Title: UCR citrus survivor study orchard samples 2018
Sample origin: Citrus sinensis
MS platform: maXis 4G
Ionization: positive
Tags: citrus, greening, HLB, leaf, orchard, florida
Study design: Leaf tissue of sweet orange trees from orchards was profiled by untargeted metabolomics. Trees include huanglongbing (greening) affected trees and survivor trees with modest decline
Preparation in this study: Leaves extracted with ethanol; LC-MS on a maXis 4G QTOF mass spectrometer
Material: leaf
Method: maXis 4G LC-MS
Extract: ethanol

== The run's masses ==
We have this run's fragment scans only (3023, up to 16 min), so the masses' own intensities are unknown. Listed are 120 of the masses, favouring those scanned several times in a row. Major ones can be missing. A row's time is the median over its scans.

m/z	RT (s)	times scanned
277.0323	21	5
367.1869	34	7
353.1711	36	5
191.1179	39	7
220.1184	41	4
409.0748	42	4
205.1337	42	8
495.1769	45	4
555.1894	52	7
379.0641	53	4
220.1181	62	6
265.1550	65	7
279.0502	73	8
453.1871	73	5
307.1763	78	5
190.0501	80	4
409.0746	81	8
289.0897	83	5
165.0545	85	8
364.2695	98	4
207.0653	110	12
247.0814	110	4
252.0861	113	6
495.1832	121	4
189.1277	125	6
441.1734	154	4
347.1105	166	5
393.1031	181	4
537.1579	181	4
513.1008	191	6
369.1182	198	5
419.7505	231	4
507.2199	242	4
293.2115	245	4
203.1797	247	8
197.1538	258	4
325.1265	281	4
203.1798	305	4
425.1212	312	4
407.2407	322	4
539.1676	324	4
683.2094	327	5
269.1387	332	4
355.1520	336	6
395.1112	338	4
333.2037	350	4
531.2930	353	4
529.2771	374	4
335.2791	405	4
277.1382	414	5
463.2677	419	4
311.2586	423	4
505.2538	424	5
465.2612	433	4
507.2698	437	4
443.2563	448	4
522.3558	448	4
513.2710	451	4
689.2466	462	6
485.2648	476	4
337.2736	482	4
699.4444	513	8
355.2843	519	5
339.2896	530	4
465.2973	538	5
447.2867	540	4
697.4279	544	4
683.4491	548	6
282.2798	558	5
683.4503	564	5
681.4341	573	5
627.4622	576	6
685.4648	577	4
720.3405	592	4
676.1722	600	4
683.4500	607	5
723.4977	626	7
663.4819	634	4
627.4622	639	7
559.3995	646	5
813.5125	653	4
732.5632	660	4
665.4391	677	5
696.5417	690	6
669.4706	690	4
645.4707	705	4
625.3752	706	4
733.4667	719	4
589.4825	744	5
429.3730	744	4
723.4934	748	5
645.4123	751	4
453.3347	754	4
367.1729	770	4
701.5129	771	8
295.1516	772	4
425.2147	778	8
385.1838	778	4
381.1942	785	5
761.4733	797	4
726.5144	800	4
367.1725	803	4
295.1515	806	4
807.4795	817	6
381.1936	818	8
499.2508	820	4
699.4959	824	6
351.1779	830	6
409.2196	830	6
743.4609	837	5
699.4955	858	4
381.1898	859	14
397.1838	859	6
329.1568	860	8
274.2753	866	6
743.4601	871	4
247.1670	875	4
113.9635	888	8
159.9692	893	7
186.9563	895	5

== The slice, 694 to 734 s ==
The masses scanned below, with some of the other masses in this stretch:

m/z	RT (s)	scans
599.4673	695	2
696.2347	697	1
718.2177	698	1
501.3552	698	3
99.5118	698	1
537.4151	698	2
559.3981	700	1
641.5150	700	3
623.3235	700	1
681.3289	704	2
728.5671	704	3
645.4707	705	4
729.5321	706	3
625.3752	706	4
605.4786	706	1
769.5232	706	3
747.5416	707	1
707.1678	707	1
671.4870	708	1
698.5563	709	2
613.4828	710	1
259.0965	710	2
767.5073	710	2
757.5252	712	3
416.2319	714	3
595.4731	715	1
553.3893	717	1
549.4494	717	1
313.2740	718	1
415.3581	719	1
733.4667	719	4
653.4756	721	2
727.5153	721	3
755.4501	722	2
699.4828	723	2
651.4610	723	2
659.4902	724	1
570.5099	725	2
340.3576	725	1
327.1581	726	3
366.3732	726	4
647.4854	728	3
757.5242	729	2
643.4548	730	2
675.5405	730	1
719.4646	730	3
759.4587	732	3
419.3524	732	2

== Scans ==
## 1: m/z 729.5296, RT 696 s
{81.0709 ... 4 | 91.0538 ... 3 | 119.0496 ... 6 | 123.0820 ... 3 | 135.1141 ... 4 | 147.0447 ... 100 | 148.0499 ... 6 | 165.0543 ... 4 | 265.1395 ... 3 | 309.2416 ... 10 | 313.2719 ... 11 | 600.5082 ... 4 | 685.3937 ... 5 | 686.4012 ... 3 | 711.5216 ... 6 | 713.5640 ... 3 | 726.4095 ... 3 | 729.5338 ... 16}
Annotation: Tentative composition C44H73O8+. Confidence 0.59.
Annotated peaks:
  m/z 119.0496 C8H7O+
  m/z 147.0447 C9H7O2+
  m/z 309.2416 C19H33O3+
  m/z 711.5216 C44H71O7+ loss of H2O
  m/z 729.5338 precursor

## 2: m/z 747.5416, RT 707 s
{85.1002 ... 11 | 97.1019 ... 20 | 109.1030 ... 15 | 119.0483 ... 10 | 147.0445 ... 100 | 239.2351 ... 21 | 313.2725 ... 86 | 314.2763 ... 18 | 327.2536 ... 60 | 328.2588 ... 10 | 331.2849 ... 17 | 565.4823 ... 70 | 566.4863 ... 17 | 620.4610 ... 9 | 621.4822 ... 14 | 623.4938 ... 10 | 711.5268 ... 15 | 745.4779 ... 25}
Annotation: Tentative composition C44H75O9+. Confidence 0.61.
Annotated peaks:
  m/z 85.1002 C6H13+
  m/z 97.1019 C7H13+
  m/z 119.0483 C8H7O+
  m/z 147.0445 C9H7O2+
  m/z 313.2725 C19H37O3+
  m/z 327.2536 C19H35O4+
  m/z 331.2849 C19H39O4+
  m/z 565.4823 C35H65O5+

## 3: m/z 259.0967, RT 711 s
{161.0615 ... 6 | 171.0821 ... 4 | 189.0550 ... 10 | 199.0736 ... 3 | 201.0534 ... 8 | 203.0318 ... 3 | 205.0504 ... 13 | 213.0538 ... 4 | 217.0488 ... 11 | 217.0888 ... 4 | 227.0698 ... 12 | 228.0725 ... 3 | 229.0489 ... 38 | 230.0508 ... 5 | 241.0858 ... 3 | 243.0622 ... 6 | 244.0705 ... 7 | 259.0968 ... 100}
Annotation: The ion is C15H15O4+. A better scan would help confirm this. Confidence 0.98.
Annotated peaks:
  m/z 189.0550 C11H9O3+ loss of C4H6O
  m/z 205.0504 C11H9O4+ loss of C4H6
  m/z 213.0538 C13H9O3+ loss of C2H6O
  m/z 217.0488 C12H9O4+ loss of C3H6
  m/z 227.0698 C14H11O3+ loss of CH4O
  m/z 229.0489 C13H9O4+ loss of C2H6
  m/z 241.0858 C15H13O3+ loss of H2O
  m/z 259.0968 precursor

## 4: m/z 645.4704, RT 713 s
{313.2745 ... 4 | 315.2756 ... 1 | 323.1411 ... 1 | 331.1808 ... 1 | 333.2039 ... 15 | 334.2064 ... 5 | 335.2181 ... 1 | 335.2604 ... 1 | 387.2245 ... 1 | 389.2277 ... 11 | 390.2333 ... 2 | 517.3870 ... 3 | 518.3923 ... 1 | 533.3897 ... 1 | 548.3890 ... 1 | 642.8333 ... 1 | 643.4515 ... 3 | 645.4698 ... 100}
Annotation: Tentative composition C37H66NaO7+. Confidence 0.56.
Annotated peaks:
  m/z 313.2745 C19H37O3+
  m/z 333.2039 C18H30NaO4+
  m/z 335.2181 C18H32NaO4+
  m/z 645.4698 precursor

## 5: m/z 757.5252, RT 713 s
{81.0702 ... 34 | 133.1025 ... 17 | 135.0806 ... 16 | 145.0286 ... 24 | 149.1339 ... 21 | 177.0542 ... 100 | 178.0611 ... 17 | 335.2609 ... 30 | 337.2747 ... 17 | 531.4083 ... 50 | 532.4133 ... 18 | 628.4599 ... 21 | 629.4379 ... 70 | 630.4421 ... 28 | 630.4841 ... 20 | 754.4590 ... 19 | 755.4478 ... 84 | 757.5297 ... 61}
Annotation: Fragments with one fitting formula: 135.0806 C9H11O+, 81.0702 C6H9+.

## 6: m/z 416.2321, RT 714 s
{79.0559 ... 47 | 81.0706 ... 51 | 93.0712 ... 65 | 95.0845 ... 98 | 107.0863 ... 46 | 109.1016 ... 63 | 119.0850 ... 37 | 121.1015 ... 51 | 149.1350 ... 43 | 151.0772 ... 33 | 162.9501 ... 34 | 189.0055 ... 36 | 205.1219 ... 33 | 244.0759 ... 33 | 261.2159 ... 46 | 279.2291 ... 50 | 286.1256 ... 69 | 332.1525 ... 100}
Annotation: Fragments with one fitting formula: 121.1015 C9H13+, 119.0850 C9H11+, 109.1016 C8H13+.

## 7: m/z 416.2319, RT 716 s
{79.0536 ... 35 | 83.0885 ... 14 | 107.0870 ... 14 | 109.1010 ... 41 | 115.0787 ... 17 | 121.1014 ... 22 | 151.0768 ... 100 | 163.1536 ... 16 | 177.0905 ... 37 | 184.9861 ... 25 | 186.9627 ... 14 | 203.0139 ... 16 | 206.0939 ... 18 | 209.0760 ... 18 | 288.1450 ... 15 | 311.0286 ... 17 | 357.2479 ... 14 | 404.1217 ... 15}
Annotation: Fragments with one fitting formula: 121.1014 C9H13+, 109.1010 C8H13+, 79.0536 C6H7+.

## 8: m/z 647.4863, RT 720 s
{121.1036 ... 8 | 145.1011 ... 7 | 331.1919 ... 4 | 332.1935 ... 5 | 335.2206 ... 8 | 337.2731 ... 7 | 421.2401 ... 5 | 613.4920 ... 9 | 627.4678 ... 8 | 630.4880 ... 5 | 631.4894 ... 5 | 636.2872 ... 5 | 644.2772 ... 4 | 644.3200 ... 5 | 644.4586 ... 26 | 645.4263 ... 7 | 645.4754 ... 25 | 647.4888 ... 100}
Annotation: Tentative composition C37H68NaO7+. A better scan would help confirm this.

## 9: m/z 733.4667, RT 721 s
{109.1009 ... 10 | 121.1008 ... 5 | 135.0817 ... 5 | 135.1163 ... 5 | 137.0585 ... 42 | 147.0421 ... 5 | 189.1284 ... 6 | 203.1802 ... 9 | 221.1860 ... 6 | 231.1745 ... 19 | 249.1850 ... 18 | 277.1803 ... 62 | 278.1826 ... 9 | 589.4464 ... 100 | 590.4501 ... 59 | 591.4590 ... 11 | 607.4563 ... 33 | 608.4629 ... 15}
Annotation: Fragments with one fitting formula: 135.1163 C10H15+, 109.1009 C8H13+.

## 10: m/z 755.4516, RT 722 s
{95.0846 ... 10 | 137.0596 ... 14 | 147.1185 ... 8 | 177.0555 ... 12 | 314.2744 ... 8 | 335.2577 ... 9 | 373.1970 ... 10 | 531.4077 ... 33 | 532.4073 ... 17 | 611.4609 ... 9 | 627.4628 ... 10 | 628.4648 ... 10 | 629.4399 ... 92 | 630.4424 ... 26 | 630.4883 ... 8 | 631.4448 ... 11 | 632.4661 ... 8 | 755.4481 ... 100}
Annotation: Unassigned.

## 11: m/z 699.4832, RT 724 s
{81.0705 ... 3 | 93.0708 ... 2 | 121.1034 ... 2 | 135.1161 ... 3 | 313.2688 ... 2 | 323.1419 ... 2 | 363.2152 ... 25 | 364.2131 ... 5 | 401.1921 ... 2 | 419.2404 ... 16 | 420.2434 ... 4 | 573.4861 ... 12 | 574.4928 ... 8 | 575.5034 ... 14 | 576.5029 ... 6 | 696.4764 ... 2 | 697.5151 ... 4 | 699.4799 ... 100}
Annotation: Tentative composition C40H68NaO8+. A better scan would help confirm this. Confidence 0.81.
Annotated peaks:
  m/z 81.0705 C6H9+
  m/z 93.0708 C7H9+
  m/z 135.1161 C10H15+
  m/z 401.1921 C21H30NaO6+
  m/z 419.2404 C22H36NaO6+
  m/z 575.5034 C37H67O4+
  m/z 699.4799 precursor

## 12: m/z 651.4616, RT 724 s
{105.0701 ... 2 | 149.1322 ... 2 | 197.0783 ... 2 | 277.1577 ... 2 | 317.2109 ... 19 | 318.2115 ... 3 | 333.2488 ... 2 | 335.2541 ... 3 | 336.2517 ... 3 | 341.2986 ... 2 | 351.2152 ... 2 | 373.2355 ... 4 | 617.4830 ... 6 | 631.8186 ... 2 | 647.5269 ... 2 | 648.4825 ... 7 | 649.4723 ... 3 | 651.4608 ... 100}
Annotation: Fragments with one fitting formula: 149.1322 C11H17+, 105.0701 C8H9+.

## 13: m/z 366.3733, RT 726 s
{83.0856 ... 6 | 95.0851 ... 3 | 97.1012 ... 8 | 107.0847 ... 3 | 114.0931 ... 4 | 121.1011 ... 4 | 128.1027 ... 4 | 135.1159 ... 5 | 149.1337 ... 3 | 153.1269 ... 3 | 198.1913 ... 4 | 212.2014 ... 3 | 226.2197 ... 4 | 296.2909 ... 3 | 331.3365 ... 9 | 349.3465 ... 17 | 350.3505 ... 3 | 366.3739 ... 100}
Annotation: Tentatively the lipid FA 24:1 amide (C24H47NO, [M+H]+). Confidence 0.59.
Annotated peaks:
  m/z 83.0856 C6H11+
  m/z 95.0851 C7H11+
  m/z 97.1012 C7H13+
  m/z 107.0847 C8H11+
  m/z 121.1011 C9H13+
  m/z 135.1159 C10H15+
  m/z 153.1269 C10H17O+
  m/z 212.2014 C13H26NO+
  m/z 331.3365 C24H43+ loss of H2O + NH3
  m/z 349.3465 C24H45O+ loss of NH3
  m/z 366.3739 precursor

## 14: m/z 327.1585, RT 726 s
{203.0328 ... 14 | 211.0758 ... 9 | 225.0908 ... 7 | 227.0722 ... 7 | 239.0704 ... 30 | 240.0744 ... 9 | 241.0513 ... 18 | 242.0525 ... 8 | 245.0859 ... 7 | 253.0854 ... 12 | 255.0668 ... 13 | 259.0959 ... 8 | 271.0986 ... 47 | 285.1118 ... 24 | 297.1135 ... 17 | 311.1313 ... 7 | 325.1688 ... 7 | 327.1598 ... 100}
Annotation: The ion is C20H23O4+.

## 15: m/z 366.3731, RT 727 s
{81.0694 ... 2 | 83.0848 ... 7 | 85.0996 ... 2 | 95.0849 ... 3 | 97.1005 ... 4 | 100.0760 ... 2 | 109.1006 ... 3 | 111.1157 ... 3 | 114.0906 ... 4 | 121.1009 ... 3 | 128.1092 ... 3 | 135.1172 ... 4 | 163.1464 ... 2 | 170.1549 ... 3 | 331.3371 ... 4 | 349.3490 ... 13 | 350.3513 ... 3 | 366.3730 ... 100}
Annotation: The ion is C24H48NO+. Confidence 1.00. Class: Fatty Acyls.
Annotated peaks:
  m/z 81.0694 C6H9+
  m/z 83.0848 C6H11+
  m/z 95.0849 C7H11+
  m/z 97.1005 C7H13+
  m/z 100.0760 C5H10NO+
  m/z 109.1006 C8H13+
  m/z 114.0906 C6H12NO+
  m/z 121.1009 C9H13+
  m/z 135.1172 C10H15+
  m/z 331.3371 C24H43+ loss of H2O + NH3
  m/z 366.3730 precursor

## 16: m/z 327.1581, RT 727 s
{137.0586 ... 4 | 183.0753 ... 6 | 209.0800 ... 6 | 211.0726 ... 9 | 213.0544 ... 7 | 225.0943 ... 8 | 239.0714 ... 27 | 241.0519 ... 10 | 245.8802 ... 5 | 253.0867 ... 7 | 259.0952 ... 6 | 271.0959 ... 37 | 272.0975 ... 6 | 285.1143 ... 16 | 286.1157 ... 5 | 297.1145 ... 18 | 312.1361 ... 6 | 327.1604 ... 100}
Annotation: The ion is C20H23O4+. A better scan would help confirm this.

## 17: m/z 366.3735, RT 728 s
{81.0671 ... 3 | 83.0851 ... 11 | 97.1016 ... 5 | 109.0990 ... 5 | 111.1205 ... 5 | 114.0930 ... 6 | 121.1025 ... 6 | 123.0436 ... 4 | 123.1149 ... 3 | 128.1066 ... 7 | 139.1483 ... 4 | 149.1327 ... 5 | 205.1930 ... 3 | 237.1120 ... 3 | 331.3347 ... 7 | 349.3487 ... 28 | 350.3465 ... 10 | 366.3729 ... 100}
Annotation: The ion is C24H48NO+.

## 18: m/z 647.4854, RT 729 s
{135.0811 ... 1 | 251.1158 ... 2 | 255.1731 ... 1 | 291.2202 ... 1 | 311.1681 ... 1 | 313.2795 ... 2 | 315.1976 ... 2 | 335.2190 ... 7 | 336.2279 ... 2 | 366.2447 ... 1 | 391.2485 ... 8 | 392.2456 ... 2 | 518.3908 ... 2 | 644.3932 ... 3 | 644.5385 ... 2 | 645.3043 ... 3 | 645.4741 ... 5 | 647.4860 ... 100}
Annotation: Tentative composition C37H68NaO7+. A better scan would help confirm this.

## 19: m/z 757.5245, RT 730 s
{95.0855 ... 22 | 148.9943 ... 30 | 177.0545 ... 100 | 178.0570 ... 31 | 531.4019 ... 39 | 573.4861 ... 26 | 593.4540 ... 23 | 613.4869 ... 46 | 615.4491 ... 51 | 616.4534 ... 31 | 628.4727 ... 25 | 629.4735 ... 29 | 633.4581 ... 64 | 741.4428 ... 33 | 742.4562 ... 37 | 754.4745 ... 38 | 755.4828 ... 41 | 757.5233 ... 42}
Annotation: Fragments with one fitting formula: 95.0855 C7H11+.

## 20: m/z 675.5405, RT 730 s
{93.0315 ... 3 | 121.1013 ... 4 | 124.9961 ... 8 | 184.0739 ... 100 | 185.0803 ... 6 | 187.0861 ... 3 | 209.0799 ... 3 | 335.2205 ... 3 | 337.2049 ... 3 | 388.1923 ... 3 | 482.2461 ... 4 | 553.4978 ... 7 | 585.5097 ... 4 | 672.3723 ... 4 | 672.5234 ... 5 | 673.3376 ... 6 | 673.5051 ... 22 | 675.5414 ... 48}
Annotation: Lipid: SM 32:1;O2 (C37H75N2O6P, [M+H]+).
Annotated peaks:
  m/z 184.0739 C5H15NO4P+
  m/z 675.5414 precursor

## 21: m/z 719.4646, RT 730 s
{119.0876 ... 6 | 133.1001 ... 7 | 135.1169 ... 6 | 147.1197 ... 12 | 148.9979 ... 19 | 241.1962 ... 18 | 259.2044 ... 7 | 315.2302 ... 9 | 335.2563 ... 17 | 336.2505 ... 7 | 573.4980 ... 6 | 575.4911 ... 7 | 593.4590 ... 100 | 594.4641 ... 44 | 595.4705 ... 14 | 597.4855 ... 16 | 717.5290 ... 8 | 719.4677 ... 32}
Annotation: Ion C41H68O8P+, likely [M+H]+ of C41H67O8P; structure open.

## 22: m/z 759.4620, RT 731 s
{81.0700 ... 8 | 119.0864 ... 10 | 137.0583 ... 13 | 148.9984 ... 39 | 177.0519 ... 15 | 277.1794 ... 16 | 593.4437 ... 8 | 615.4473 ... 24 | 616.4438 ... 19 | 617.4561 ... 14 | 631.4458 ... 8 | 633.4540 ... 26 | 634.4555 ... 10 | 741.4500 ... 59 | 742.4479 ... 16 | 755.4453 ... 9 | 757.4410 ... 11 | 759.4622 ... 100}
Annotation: Neutral losses: H2O to 741.4500. Fragments with one fitting formula: 81.0700 C6H9+.

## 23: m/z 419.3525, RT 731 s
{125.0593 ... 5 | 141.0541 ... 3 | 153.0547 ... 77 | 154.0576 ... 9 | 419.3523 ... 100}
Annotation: Ion C27H47O3+, likely [M+H]+ of C27H46O3; structure open. Confidence 0.90.
Chance of each structure for C27H46O3 [M+H]+:
  CCCCCCCCCCCCCCCCCCCCC1=CC(=O)C=C(OC)C1=O (in silico) (8%)
  COc1c(O)cc(O)cc1CCC(C)CCCC(C)CCCC(C)CCC=C(C)C (4%)
  something else (88%)
Annotated peaks:
  m/z 125.0593 C7H9O2+
  m/z 141.0541 C7H9O3+
  m/z 153.0547 C8H9O3+
  m/z 419.3523 precursor

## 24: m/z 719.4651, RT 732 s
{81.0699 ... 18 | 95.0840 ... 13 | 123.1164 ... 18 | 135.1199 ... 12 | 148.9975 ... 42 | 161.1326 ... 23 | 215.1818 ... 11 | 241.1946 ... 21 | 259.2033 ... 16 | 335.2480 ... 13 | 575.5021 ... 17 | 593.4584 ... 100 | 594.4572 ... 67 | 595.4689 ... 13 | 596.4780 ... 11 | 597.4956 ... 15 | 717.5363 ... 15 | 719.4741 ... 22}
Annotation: Tentative composition C41H68O8P+. Confidence 0.80.
Chance of each structure for C41H67O8P [M+H]+:
  CCC=CCC=CCC=CCC=CCCCCC(=O)OC(COC(=O)CCCCCCCC=CCC=CCC=CCC)COP(=O)(O)OCC (15%)
  CCC=CCC=CCC=CCC=CCCCCCCC(=O)OC(COC(=O)CCCCCC=CCC=CCC=CCC)COP(=O)(O)OCC (7%)
  CCC=CCC=CCC=CCC=CCC=CCC=CCCC(=O)OC(COC(=O)CCCCCCCC=CCCCCC)COP(=O)(O)OC (4%)
  something else (74%)
Annotated peaks:
  m/z 81.0699 C6H9+
  m/z 123.1164 C9H15+
  m/z 161.1326 C12H17+
  m/z 241.1946 C18H25+
  m/z 593.4584 C39H61O4+
  m/z 596.4780 C39H64O4+•

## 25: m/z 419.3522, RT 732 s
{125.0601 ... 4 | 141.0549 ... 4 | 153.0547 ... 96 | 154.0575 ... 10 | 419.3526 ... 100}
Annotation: Ion C27H47O3+, likely [M+H]+ of C27H46O3; structure open. Confidence 0.91.
Chance of each structure for C27H46O3 [M+H]+:
  CCCCCCCCCCCCCCCCCCCCC1=CC(=O)C=C(OC)C1=O (in silico) (8%)
  COc1c(O)cc(O)cc1CCC(C)CCCC(C)CCCC(C)CCC=C(C)C (4%)
  something else (88%)
Annotated peaks:
  m/z 141.0549 C7H9O3+
  m/z 153.0547 C8H9O3+
  m/z 419.3526 precursor

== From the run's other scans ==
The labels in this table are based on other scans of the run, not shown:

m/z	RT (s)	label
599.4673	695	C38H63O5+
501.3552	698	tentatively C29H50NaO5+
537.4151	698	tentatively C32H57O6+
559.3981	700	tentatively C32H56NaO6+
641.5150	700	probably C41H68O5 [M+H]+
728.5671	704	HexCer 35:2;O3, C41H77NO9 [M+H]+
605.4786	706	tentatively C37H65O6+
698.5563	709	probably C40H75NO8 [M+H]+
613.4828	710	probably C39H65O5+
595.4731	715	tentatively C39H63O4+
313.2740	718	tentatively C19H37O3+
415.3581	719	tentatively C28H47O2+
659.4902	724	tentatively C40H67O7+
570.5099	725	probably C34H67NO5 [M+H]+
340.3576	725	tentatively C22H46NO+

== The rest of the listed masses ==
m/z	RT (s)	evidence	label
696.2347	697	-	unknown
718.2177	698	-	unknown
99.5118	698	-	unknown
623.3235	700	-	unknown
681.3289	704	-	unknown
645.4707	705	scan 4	tentatively C37H66NaO7+
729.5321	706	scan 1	tentatively C44H73O8+
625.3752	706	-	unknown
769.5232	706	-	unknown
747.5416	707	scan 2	tentatively C44H75O9+
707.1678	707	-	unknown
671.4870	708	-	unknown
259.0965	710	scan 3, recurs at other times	probably C15H15O4+ (perhaps background, or a peak's tail)
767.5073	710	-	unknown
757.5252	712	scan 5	unknown
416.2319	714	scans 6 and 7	unknown
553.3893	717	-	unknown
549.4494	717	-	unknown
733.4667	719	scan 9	unknown
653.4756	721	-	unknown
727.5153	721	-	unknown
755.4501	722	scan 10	unknown
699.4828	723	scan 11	tentatively C40H68NaO8+
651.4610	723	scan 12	unknown
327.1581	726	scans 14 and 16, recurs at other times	probably C20H23O4+ (perhaps background, or a peak's tail)
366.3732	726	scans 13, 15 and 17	tentatively FA 24:1 amide, C24H47NO [M+H]+, usually a lab contaminant
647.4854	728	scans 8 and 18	tentatively C37H68NaO7+
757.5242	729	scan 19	unknown
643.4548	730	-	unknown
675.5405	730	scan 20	SM 32:1;O2, C37H75N2O6P [M+H]+
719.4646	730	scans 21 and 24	probably C41H67O8P [M+H]+
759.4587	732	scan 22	unknown
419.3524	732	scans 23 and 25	probably C27H46O3 [M+H]+